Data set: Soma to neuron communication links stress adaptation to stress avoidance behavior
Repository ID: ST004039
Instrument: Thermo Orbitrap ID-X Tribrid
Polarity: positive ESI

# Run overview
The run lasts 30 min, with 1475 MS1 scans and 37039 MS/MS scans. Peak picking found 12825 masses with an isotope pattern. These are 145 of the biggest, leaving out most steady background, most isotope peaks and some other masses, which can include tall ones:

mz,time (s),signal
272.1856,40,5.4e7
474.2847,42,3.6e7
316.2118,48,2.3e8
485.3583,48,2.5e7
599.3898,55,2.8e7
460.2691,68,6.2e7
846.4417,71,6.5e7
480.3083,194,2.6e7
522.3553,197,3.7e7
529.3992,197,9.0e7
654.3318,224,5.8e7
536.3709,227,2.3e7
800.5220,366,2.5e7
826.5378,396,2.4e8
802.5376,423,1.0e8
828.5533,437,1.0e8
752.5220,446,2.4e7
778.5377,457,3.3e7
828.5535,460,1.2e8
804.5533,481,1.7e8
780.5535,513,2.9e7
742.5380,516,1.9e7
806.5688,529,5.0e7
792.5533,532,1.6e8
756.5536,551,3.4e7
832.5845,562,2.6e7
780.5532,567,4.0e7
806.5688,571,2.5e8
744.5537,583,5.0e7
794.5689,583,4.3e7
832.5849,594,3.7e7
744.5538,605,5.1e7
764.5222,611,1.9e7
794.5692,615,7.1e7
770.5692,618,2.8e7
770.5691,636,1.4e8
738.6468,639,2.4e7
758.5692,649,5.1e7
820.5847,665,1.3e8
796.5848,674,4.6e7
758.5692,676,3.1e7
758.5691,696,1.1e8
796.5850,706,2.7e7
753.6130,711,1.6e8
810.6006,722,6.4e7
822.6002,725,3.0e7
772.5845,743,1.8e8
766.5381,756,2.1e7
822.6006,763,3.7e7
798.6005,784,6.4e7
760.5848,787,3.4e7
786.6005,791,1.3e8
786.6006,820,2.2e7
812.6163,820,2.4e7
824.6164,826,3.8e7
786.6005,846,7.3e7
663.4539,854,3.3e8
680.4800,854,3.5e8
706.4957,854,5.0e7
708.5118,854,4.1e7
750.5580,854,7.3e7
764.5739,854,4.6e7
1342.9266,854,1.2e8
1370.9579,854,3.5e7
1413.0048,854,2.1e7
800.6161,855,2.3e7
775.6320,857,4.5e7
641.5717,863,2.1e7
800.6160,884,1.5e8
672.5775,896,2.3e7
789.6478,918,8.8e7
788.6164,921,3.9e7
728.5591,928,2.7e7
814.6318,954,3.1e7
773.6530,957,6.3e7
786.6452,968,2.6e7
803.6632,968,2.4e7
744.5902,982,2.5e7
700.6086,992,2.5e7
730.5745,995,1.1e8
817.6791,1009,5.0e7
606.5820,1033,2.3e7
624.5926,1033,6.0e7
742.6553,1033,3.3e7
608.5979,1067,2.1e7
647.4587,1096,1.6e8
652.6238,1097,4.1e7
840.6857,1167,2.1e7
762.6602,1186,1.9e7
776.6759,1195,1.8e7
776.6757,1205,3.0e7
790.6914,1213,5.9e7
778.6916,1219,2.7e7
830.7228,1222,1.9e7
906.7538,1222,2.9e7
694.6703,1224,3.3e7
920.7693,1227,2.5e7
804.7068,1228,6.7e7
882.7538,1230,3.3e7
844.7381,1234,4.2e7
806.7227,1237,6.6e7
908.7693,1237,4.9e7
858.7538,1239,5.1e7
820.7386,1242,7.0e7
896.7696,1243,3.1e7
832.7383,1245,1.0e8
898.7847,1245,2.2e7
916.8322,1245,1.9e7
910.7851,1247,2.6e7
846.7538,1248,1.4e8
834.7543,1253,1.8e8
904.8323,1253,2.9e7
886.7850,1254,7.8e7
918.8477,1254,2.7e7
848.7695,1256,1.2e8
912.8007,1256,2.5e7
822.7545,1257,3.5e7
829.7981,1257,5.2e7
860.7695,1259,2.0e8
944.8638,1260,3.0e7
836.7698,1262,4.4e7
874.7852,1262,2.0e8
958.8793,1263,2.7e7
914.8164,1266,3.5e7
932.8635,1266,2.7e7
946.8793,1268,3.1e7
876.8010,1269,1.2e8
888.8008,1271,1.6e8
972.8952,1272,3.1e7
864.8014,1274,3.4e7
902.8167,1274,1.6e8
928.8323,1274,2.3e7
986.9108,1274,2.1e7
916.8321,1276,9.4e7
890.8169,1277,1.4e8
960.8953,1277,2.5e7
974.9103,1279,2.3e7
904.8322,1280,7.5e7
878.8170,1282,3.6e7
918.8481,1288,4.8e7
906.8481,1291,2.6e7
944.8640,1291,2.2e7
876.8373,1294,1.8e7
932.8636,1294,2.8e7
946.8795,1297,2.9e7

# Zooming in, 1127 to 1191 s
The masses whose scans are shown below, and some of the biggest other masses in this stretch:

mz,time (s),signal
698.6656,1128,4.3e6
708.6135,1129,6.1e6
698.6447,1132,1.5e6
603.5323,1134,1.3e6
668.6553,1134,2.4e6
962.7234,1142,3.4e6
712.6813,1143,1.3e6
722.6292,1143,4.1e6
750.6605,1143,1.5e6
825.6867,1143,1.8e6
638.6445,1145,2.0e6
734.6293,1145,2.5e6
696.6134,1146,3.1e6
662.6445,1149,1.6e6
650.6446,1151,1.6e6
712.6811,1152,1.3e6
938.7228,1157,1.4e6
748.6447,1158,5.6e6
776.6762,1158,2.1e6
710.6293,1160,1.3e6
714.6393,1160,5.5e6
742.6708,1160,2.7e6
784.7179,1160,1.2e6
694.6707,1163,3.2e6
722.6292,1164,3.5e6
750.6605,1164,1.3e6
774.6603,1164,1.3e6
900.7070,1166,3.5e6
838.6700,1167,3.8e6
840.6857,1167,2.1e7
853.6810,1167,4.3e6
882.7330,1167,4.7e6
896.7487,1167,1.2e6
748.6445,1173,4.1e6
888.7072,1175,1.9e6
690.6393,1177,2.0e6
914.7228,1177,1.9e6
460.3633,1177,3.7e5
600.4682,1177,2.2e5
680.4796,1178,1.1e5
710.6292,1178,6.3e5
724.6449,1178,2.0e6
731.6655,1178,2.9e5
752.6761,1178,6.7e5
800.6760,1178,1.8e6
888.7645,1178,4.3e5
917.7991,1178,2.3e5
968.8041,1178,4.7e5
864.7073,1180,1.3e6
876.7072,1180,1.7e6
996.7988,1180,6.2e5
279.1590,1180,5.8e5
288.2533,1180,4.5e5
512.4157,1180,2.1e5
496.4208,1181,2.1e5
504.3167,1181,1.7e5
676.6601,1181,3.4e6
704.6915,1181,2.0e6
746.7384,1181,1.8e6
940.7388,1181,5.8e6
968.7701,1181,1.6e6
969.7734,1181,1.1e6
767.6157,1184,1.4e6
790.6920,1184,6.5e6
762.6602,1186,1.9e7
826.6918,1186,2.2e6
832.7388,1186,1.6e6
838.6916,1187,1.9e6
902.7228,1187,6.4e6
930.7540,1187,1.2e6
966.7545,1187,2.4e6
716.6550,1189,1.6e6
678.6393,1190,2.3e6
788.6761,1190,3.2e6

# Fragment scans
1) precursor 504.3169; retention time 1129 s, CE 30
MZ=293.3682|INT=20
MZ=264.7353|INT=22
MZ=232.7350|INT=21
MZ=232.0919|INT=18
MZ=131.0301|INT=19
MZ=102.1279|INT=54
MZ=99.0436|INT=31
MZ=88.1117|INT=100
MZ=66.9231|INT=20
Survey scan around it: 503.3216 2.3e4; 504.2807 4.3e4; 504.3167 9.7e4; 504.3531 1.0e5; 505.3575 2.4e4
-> By mass alone: 102.1279 C6H16N+, 99.0436 C5H7O2+, 88.1117 C5H14N+. The spectrum may be mixed.

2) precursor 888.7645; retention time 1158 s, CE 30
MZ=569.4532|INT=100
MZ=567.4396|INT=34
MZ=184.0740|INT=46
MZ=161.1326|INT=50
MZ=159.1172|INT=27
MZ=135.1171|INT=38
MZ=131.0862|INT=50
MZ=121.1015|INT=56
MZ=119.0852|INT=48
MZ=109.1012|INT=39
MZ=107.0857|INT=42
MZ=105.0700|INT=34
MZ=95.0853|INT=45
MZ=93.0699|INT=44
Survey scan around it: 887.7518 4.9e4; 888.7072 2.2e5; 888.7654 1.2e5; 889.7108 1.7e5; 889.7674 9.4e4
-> By mass alone: 161.1326 C12H17+, 135.1171 C10H15+, 119.0852 C9H11+, 109.1012 C8H13+, 107.0857 C8H11+, 105.0700 C8H9+, 95.0853 C7H11+, 93.0699 C7H9+. The spectrum may be mixed.

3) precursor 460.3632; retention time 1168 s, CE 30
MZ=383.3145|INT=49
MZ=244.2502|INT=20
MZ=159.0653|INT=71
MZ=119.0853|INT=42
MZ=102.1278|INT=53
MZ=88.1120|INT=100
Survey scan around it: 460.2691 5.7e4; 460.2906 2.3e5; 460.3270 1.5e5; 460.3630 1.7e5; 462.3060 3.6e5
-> The ion is C25H50NO6+. Confidence 0.96.
Annotated peaks: 119.0853 C9H11+; 159.0653 C7H11O4+; 383.3145 C23H43O4+ (loss of C2H7NO2)

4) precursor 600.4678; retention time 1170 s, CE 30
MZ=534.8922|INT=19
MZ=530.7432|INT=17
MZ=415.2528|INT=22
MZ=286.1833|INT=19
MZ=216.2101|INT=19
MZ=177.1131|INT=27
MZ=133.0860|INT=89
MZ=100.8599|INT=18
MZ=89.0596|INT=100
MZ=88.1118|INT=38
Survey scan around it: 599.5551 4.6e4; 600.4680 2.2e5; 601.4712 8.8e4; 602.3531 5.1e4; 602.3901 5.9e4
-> The ion is C30H66NO10+. Confidence 1.00. Likely class: Organooxygen compounds.
Annotated peaks: 89.0596 C4H9O2+; 133.0860 C6H13O3+; 415.2528 C18H39O10+

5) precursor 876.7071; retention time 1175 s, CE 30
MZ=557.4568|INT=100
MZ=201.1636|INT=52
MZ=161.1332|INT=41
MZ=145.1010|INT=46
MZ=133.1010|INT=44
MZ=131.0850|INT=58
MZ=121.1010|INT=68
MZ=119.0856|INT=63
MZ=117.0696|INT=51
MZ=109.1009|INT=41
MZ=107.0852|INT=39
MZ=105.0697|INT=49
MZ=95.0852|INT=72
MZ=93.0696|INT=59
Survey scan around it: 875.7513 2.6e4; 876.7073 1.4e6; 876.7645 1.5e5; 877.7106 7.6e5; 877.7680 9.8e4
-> The ion is C56H94NO6+. Confidence 1.00. Likely class: Glycerolipids.
Annotated peaks: 93.0696 C7H9+; 95.0852 C7H11+; 105.0697 C8H9+; 107.0852 C8H11+; 109.1009 C8H13+; 117.0696 C9H9+; 119.0856 C9H11+; 121.1010 C9H13+; 131.0850 C10H11+; 133.1010 C10H13+; 145.1010 C11H13+; 161.1332 C12H17+; 201.1636 C15H21+; 557.4568 C36H61O4+

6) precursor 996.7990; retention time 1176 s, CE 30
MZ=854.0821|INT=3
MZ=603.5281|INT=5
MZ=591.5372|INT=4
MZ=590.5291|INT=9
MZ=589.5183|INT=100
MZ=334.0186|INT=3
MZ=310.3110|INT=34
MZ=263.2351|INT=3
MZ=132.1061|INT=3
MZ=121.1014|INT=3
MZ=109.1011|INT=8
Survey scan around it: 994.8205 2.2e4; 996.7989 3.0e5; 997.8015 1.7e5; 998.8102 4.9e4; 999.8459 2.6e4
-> The ion is C58H111NO9P+. Confidence 0.98.
Annotated peaks: 109.1011 C8H13+; 589.5183 C38H69O4+

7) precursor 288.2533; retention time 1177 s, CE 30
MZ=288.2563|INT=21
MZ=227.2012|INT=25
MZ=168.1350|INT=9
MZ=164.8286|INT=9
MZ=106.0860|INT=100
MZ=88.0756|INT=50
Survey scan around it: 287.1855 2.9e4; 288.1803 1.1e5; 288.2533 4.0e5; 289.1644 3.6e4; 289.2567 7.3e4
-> Lauryl diethanolamide, CCCCCCCCCCCC(=O)N(CCO)CCO or a close isomer (C16H33NO3, [M+H]+). Confidence 0.99.
Chance of each structure for C16H33NO3 [M+H]+: Lauryl diethanolamide, CCCCCCCCCCCC(=O)N(CCO)CCO 0.16; something else 0.84
Annotated peaks: 88.0756 C4H10NO+; 106.0860 C4H12NO2+; 288.2563 precursor

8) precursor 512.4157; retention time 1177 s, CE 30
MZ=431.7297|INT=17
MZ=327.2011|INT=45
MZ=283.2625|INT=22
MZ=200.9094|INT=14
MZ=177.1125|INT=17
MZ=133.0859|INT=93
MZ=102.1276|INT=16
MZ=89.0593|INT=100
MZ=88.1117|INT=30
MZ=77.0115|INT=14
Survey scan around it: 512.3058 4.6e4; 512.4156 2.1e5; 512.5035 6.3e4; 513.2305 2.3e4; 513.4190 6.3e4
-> The ion is C26H58NO8+. Confidence 0.99. Likely class: Organooxygen compounds.
Annotated peaks: 89.0593 C4H9O2+; 133.0859 C6H13O3+; 177.1125 C8H17O4+; 327.2011 C14H31O8+

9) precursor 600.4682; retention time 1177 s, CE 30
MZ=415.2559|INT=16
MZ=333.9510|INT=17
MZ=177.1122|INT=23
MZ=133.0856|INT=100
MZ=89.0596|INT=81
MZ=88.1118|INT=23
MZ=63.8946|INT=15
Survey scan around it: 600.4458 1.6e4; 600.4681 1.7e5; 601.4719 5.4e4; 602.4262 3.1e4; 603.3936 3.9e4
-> The ion is C30H66NO10+. Confidence 1.00. Likely class: Organooxygen compounds.
Annotated peaks: 89.0596 C4H9O2+; 133.0856 C6H13O3+; 177.1122 C8H17O4+

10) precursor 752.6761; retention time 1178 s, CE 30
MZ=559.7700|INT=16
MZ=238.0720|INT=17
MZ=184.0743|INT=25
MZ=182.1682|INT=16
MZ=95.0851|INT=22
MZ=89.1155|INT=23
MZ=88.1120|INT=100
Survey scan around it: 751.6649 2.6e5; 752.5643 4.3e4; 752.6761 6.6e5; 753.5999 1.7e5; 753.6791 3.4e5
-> Best ion formula, uncertain: C46H90NO6+. Confidence 0.86.
Annotated peaks: 95.0851 C7H11+

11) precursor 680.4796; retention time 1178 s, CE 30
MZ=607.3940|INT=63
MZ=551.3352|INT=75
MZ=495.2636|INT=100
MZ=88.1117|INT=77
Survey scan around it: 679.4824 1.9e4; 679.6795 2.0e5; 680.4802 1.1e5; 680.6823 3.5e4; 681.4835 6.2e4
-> Best ion formula, uncertain: C42H67NO4P+.

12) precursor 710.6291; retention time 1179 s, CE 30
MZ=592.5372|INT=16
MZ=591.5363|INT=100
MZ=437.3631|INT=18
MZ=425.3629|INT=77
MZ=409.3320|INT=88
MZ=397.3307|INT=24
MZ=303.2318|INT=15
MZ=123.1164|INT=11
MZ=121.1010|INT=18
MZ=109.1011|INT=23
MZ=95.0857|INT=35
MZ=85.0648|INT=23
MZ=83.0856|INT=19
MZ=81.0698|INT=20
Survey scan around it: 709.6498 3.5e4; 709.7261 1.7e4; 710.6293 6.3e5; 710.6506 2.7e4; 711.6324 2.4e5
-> The ion is C43H84NO6+. Confidence 0.99. Likely class: Glycerolipids.
Annotated peaks: 81.0698 C6H9+; 83.0856 C6H11+; 85.0648 C5H9O+; 95.0857 C7H11+; 109.1011 C8H13+; 121.1010 C9H13+; 123.1164 C9H15+; 303.2318 C20H31O2+; 397.3307 C24H45O4+; 425.3629 C26H49O4+; 437.3631 C27H49O4+; 591.5363 C41H69NO+•

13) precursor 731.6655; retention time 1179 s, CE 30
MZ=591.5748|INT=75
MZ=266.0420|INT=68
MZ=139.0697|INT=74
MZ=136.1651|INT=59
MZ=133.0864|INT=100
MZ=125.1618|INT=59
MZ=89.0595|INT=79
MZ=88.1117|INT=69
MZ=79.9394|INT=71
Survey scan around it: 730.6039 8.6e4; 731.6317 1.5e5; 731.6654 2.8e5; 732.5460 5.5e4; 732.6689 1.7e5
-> Best ion formula, uncertain: C46H87N2O4+. Another ion of the same compound would help confirm this.

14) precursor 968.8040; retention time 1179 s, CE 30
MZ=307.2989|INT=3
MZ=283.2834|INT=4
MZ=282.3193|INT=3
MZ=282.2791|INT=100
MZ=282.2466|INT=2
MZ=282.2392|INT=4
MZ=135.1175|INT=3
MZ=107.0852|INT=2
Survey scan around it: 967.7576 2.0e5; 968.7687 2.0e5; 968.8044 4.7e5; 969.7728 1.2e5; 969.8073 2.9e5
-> Best ion formula, uncertain: C57H111NO8P+. Confidence 0.65.
Chance of each structure for C57H110NO8P [M+H]+: CCCCCCCCC=CCCCCCCCC(=O)OC(COC=CCCCCCCCCCCCCCCCC)COP(=O)(O)OCCNC(=O)CCCCCCCCCCCCCCC 0.25; CCCCCC=CCC=CCCCCCCCCCC(=O)OC(COCCCCCCCCCCCCCCCC)COP(=O)(O)OCCNC(=O)CCCCCCCCCCCCCCC 0.04; CCCCC=CCCCCCCCC(=O)OC(COCCCCCCCCCCCCC=CCCCCCCCC)COP(=O)(O)OCCNC(=O)CCCCCCCCCCCCCCC 0.03; something else 0.68
Annotated peaks: 282.2791 C18H36NO+

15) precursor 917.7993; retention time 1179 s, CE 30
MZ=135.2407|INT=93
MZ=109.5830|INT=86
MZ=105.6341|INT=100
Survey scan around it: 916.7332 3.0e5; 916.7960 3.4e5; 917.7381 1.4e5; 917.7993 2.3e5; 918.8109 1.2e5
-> Best ion formula, uncertain: C57H106NO7+. The selected precursor is its M+1 isotope peak.

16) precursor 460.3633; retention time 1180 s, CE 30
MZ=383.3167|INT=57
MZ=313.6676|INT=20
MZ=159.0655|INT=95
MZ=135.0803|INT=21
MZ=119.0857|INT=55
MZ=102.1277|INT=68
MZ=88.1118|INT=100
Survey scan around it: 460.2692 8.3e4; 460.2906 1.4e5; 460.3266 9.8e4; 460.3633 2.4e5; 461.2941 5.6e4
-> The ion is C25H50NO6+. Confidence 0.96.
Annotated peaks: 119.0857 C9H11+; 135.0803 C9H11O+; 159.0655 C7H11O4+

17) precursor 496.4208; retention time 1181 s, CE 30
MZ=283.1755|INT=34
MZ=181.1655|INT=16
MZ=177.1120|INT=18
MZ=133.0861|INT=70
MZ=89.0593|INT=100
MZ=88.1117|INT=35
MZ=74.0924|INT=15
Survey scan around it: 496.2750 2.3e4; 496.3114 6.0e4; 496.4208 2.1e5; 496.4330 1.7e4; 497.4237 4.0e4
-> The ion is C26H58NO7+. Confidence 0.92.
Annotated peaks: 283.1755 C12H27O7+

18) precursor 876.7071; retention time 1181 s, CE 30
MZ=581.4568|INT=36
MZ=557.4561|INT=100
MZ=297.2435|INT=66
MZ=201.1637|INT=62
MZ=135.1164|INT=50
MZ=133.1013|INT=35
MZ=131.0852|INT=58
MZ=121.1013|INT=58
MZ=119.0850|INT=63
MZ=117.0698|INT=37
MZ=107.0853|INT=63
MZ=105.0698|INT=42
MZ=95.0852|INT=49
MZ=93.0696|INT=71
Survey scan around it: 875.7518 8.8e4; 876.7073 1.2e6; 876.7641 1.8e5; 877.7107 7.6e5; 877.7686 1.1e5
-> Lipid: TG 53:9 (C56H90O6, [M+NH4]+). Only the total of carbons and double bonds is known.
Annotated peaks: 93.0696 C7H9+; 95.0852 C7H11+; 105.0698 C8H9+; 107.0853 C8H11+; 117.0698 C9H9+; 119.0850 C9H11+; 121.1013 C9H13+; 131.0852 C10H11+; 133.1013 C10H13+; 135.1164 C10H15+; 201.1637 C15H21+; 557.4561 C36H61O4+; 581.4568 C38H61O4+

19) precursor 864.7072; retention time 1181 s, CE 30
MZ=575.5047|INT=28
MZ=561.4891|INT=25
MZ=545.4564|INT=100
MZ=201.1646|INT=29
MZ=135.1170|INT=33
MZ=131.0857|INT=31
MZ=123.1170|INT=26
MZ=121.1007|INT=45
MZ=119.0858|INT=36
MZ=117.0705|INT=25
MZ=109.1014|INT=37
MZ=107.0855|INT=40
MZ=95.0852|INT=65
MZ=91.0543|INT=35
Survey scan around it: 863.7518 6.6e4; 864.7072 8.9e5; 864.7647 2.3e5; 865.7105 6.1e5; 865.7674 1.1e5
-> The ion is C55H94NO6+. Confidence 0.99. Likely class: Glycerolipids.
Annotated peaks: 91.0543 C7H7+; 95.0852 C7H11+; 107.0855 C8H11+; 109.1014 C8H13+; 117.0705 C9H9+; 119.0858 C9H11+; 121.1007 C9H13+; 123.1170 C9H15+; 131.0857 C10H11+; 135.1170 C10H15+; 545.4564 C35H61O4+; 561.4891 C39H63NO+•; 575.5047 C40H65NO+•

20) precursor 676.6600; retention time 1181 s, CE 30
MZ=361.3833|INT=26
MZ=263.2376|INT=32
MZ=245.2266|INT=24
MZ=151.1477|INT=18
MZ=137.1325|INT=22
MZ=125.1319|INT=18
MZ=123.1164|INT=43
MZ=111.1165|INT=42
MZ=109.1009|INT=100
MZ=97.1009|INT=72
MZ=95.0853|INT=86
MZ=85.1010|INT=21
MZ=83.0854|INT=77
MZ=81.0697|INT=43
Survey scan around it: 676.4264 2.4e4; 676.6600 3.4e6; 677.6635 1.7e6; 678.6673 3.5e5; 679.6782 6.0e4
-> The ion is C44H86NO3+. Confidence 0.99.
Annotated peaks: 81.0697 C6H9+; 83.0854 C6H11+; 85.1010 C6H13+; 95.0853 C7H11+; 97.1009 C7H13+; 109.1009 C8H13+; 111.1165 C8H15+; 123.1164 C9H15+; 125.1319 C9H17+; 137.1325 C10H17+; 151.1477 C11H19+; 245.2266 C18H29+; 361.3833 C26H49+

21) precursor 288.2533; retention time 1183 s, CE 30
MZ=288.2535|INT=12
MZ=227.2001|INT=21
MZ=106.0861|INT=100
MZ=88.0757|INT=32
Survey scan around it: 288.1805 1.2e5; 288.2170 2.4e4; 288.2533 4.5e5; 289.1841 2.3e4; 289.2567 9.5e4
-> Lauryl diethanolamide, CCCCCCCCCCCC(=O)N(CCO)CCO or a close isomer (C16H33NO3, [M+H]+). Confidence 0.99. Likely class: Fatty Acyls.
Chance of each structure for C16H33NO3 [M+H]+: Lauryl diethanolamide, CCCCCCCCCCCC(=O)N(CCO)CCO 0.16; something else 0.84
Annotated peaks: 88.0757 C4H10NO+; 106.0861 C4H12NO2+; 227.2001 C14H27O2+ (loss of C2H7NO); 288.2535 precursor

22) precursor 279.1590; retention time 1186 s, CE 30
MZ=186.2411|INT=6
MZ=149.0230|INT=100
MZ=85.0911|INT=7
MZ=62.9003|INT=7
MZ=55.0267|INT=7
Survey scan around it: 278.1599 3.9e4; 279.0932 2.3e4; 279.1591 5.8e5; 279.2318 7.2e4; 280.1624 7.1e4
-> Best ion formula, uncertain: C16H23O4+. Confidence 0.89. Likely class: Benzene and substituted derivatives.
Chance of each structure for C16H22O4 [M+H]+: Dibutyl phthalate, CCCCOC(=O)c1ccccc1C(=O)OCCCC 0.26; Diisobutyl phthalate, CC(C)COC(=O)c1ccccc1C(=O)OCC(C)C 0.04; Octyl hydrogen phthalate, CCCCCCCCOC(=O)c1ccccc1C(=O)O 0.04; something else 0.66
Annotated peaks: 149.0230 C8H5O3+

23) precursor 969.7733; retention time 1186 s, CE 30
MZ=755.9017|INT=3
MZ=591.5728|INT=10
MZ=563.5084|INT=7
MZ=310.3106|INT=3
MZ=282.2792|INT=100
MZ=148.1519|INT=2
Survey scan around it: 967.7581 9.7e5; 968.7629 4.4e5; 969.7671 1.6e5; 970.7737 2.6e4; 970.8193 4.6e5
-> Best ion formula, uncertain: C63H102NO6+. The selected precursor is its M+1 isotope peak. Confidence 0.86.

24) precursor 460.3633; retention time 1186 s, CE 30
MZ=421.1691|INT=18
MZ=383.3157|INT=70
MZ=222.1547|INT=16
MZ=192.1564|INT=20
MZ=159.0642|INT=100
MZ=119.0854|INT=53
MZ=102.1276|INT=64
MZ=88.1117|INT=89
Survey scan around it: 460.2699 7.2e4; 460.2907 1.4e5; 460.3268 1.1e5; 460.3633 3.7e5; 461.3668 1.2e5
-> The ion is C25H50NO6+. Confidence 0.96.
Annotated peaks: 119.0854 C9H11+; 159.0642 C7H11O4+; 383.3157 C23H43O4+ (loss of C2H7NO2)

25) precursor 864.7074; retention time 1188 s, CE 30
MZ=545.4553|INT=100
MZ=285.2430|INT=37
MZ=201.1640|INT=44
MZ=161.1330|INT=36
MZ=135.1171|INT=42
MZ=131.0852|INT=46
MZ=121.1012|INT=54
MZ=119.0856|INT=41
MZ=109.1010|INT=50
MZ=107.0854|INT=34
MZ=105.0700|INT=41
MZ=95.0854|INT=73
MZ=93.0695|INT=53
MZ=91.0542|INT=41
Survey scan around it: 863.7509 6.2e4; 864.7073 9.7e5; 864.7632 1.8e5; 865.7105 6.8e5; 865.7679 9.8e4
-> Best ion formula, uncertain: C55H94NO6+.
Annotated peaks: 91.0542 C7H7+; 93.0695 C7H9+; 95.0854 C7H11+; 105.0700 C8H9+; 107.0854 C8H11+; 109.1010 C8H13+; 119.0856 C9H11+; 121.1012 C9H13+; 131.0852 C10H11+; 135.1171 C10H15+; 161.1330 C12H17+; 201.1640 C15H21+; 545.4553 C35H61O4+

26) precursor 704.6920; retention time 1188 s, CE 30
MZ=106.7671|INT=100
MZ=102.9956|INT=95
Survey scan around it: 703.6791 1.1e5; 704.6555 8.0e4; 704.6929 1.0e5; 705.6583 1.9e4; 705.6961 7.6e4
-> Best ion formula, uncertain: C46H90NO3+. A better scan would help confirm this. Some main peaks are unassigned, so the spectrum may be mixed.

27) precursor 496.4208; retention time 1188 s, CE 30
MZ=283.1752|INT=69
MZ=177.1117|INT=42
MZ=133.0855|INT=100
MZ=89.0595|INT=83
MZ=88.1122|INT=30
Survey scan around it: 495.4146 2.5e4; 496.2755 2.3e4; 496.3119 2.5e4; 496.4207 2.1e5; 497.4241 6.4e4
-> The ion is C26H58NO7+. Confidence 0.92. Likely class: Organooxygen compounds.
Annotated peaks: 283.1752 C12H27O7+

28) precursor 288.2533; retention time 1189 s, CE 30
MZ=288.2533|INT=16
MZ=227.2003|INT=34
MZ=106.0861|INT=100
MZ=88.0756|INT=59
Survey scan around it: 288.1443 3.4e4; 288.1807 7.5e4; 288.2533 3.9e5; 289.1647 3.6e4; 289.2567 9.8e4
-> Lauryl diethanolamide, CCCCCCCCCCCC(=O)N(CCO)CCO or a close isomer (C16H33NO3, [M+H]+). Confidence 0.99. Likely class: Fatty Acyls.
Chance of each structure for C16H33NO3 [M+H]+: Lauryl diethanolamide, CCCCCCCCCCCC(=O)N(CCO)CCO 0.16; something else 0.84
Annotated peaks: 88.0756 C4H10NO+; 106.0861 C4H12NO2+; 227.2003 C14H27O2+ (loss of C2H7NO); 288.2533 precursor

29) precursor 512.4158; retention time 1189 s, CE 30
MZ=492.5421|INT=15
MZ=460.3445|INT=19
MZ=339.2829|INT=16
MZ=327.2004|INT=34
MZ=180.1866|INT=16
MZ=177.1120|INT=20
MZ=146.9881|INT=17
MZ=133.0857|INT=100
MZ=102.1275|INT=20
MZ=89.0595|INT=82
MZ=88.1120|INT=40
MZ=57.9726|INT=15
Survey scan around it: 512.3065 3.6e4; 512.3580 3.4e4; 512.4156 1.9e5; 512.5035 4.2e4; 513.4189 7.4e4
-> The ion is C26H58NO8+. Confidence 0.99. Likely class: Organooxygen compounds.
Annotated peaks: 89.0595 C4H9O2+; 133.0857 C6H13O3+; 177.1120 C8H17O4+; 327.2004 C14H31O8+

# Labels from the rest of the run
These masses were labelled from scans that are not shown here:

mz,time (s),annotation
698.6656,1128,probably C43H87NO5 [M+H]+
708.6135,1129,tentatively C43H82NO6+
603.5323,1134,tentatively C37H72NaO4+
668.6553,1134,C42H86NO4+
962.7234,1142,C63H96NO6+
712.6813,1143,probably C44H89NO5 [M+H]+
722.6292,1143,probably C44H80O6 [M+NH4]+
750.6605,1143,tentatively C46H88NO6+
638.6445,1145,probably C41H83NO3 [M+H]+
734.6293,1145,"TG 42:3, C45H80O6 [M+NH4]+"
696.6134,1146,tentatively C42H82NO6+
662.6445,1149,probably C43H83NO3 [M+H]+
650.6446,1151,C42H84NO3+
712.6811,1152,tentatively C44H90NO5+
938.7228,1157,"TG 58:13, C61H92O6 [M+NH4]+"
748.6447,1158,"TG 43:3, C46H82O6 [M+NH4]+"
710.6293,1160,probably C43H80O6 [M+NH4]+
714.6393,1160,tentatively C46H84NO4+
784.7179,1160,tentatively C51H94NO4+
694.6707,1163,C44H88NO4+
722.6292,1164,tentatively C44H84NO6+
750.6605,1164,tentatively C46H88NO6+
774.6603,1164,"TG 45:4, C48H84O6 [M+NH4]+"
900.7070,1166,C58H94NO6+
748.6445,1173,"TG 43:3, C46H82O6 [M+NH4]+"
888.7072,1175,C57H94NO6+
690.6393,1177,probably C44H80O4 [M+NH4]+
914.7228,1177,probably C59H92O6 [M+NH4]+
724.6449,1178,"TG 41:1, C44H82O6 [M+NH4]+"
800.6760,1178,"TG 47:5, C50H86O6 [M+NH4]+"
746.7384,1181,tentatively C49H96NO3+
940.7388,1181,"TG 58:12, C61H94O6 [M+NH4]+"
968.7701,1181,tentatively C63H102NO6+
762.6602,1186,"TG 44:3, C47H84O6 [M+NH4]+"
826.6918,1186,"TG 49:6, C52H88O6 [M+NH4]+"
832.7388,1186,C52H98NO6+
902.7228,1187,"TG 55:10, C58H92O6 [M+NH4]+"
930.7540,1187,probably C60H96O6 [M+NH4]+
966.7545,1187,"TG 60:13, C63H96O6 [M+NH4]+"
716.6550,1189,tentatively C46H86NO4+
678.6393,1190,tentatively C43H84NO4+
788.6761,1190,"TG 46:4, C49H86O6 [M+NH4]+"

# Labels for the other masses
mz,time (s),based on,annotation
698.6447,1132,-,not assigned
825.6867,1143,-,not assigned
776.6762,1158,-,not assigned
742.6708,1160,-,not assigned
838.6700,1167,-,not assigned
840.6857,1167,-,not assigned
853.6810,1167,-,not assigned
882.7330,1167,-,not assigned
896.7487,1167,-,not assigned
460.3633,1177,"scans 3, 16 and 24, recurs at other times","C25H50NO6+ (perhaps background, or a peak's tail)"
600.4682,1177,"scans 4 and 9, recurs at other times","C30H66NO10+ (perhaps background, or a peak's tail)"
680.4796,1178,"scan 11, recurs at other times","tentatively C42H67NO4P+ (perhaps background, or a peak's tail)"
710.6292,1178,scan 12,C43H84NO6+
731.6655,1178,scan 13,tentatively C46H87N2O4+
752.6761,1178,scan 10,tentatively C46H90NO6+
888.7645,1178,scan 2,not assigned
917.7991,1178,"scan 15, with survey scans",probably an isotope peak of 916.7961
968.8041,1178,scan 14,tentatively C57H111NO8P+
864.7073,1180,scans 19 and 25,C55H94NO6+
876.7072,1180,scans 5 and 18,"TG 53:9, C56H90O6 [M+NH4]+"
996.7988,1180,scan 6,C58H111NO9P+
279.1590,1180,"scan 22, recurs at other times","tentatively C16H23O4+ (perhaps background, or a peak's tail)"
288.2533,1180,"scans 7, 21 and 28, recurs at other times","Lauryl diethanolamide or an isomer, C16H33NO3 [M+H]+, usually a lab contaminant (perhaps background, or a peak's tail)"
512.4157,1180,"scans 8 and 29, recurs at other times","C26H58NO8+ (perhaps background, or a peak's tail)"
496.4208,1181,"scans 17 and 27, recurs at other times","C26H58NO7+ (perhaps background, or a peak's tail)"
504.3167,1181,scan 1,not assigned
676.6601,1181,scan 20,C44H86NO3+
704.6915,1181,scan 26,tentatively C46H90NO3+ (the spectrum may be mixed)
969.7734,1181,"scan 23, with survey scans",probably an isotope peak of 968.7701
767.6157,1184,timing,probably [M+Na]+ of the molecule that gives 762.6602 (TG 44:3)
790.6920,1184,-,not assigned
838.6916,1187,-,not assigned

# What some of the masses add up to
- At 1186 s, 2 masses probably come from one molecule, TG 44:3 (C47H84O6): 762.6602 [M+NH4]+ and 767.6157 [M+Na]+.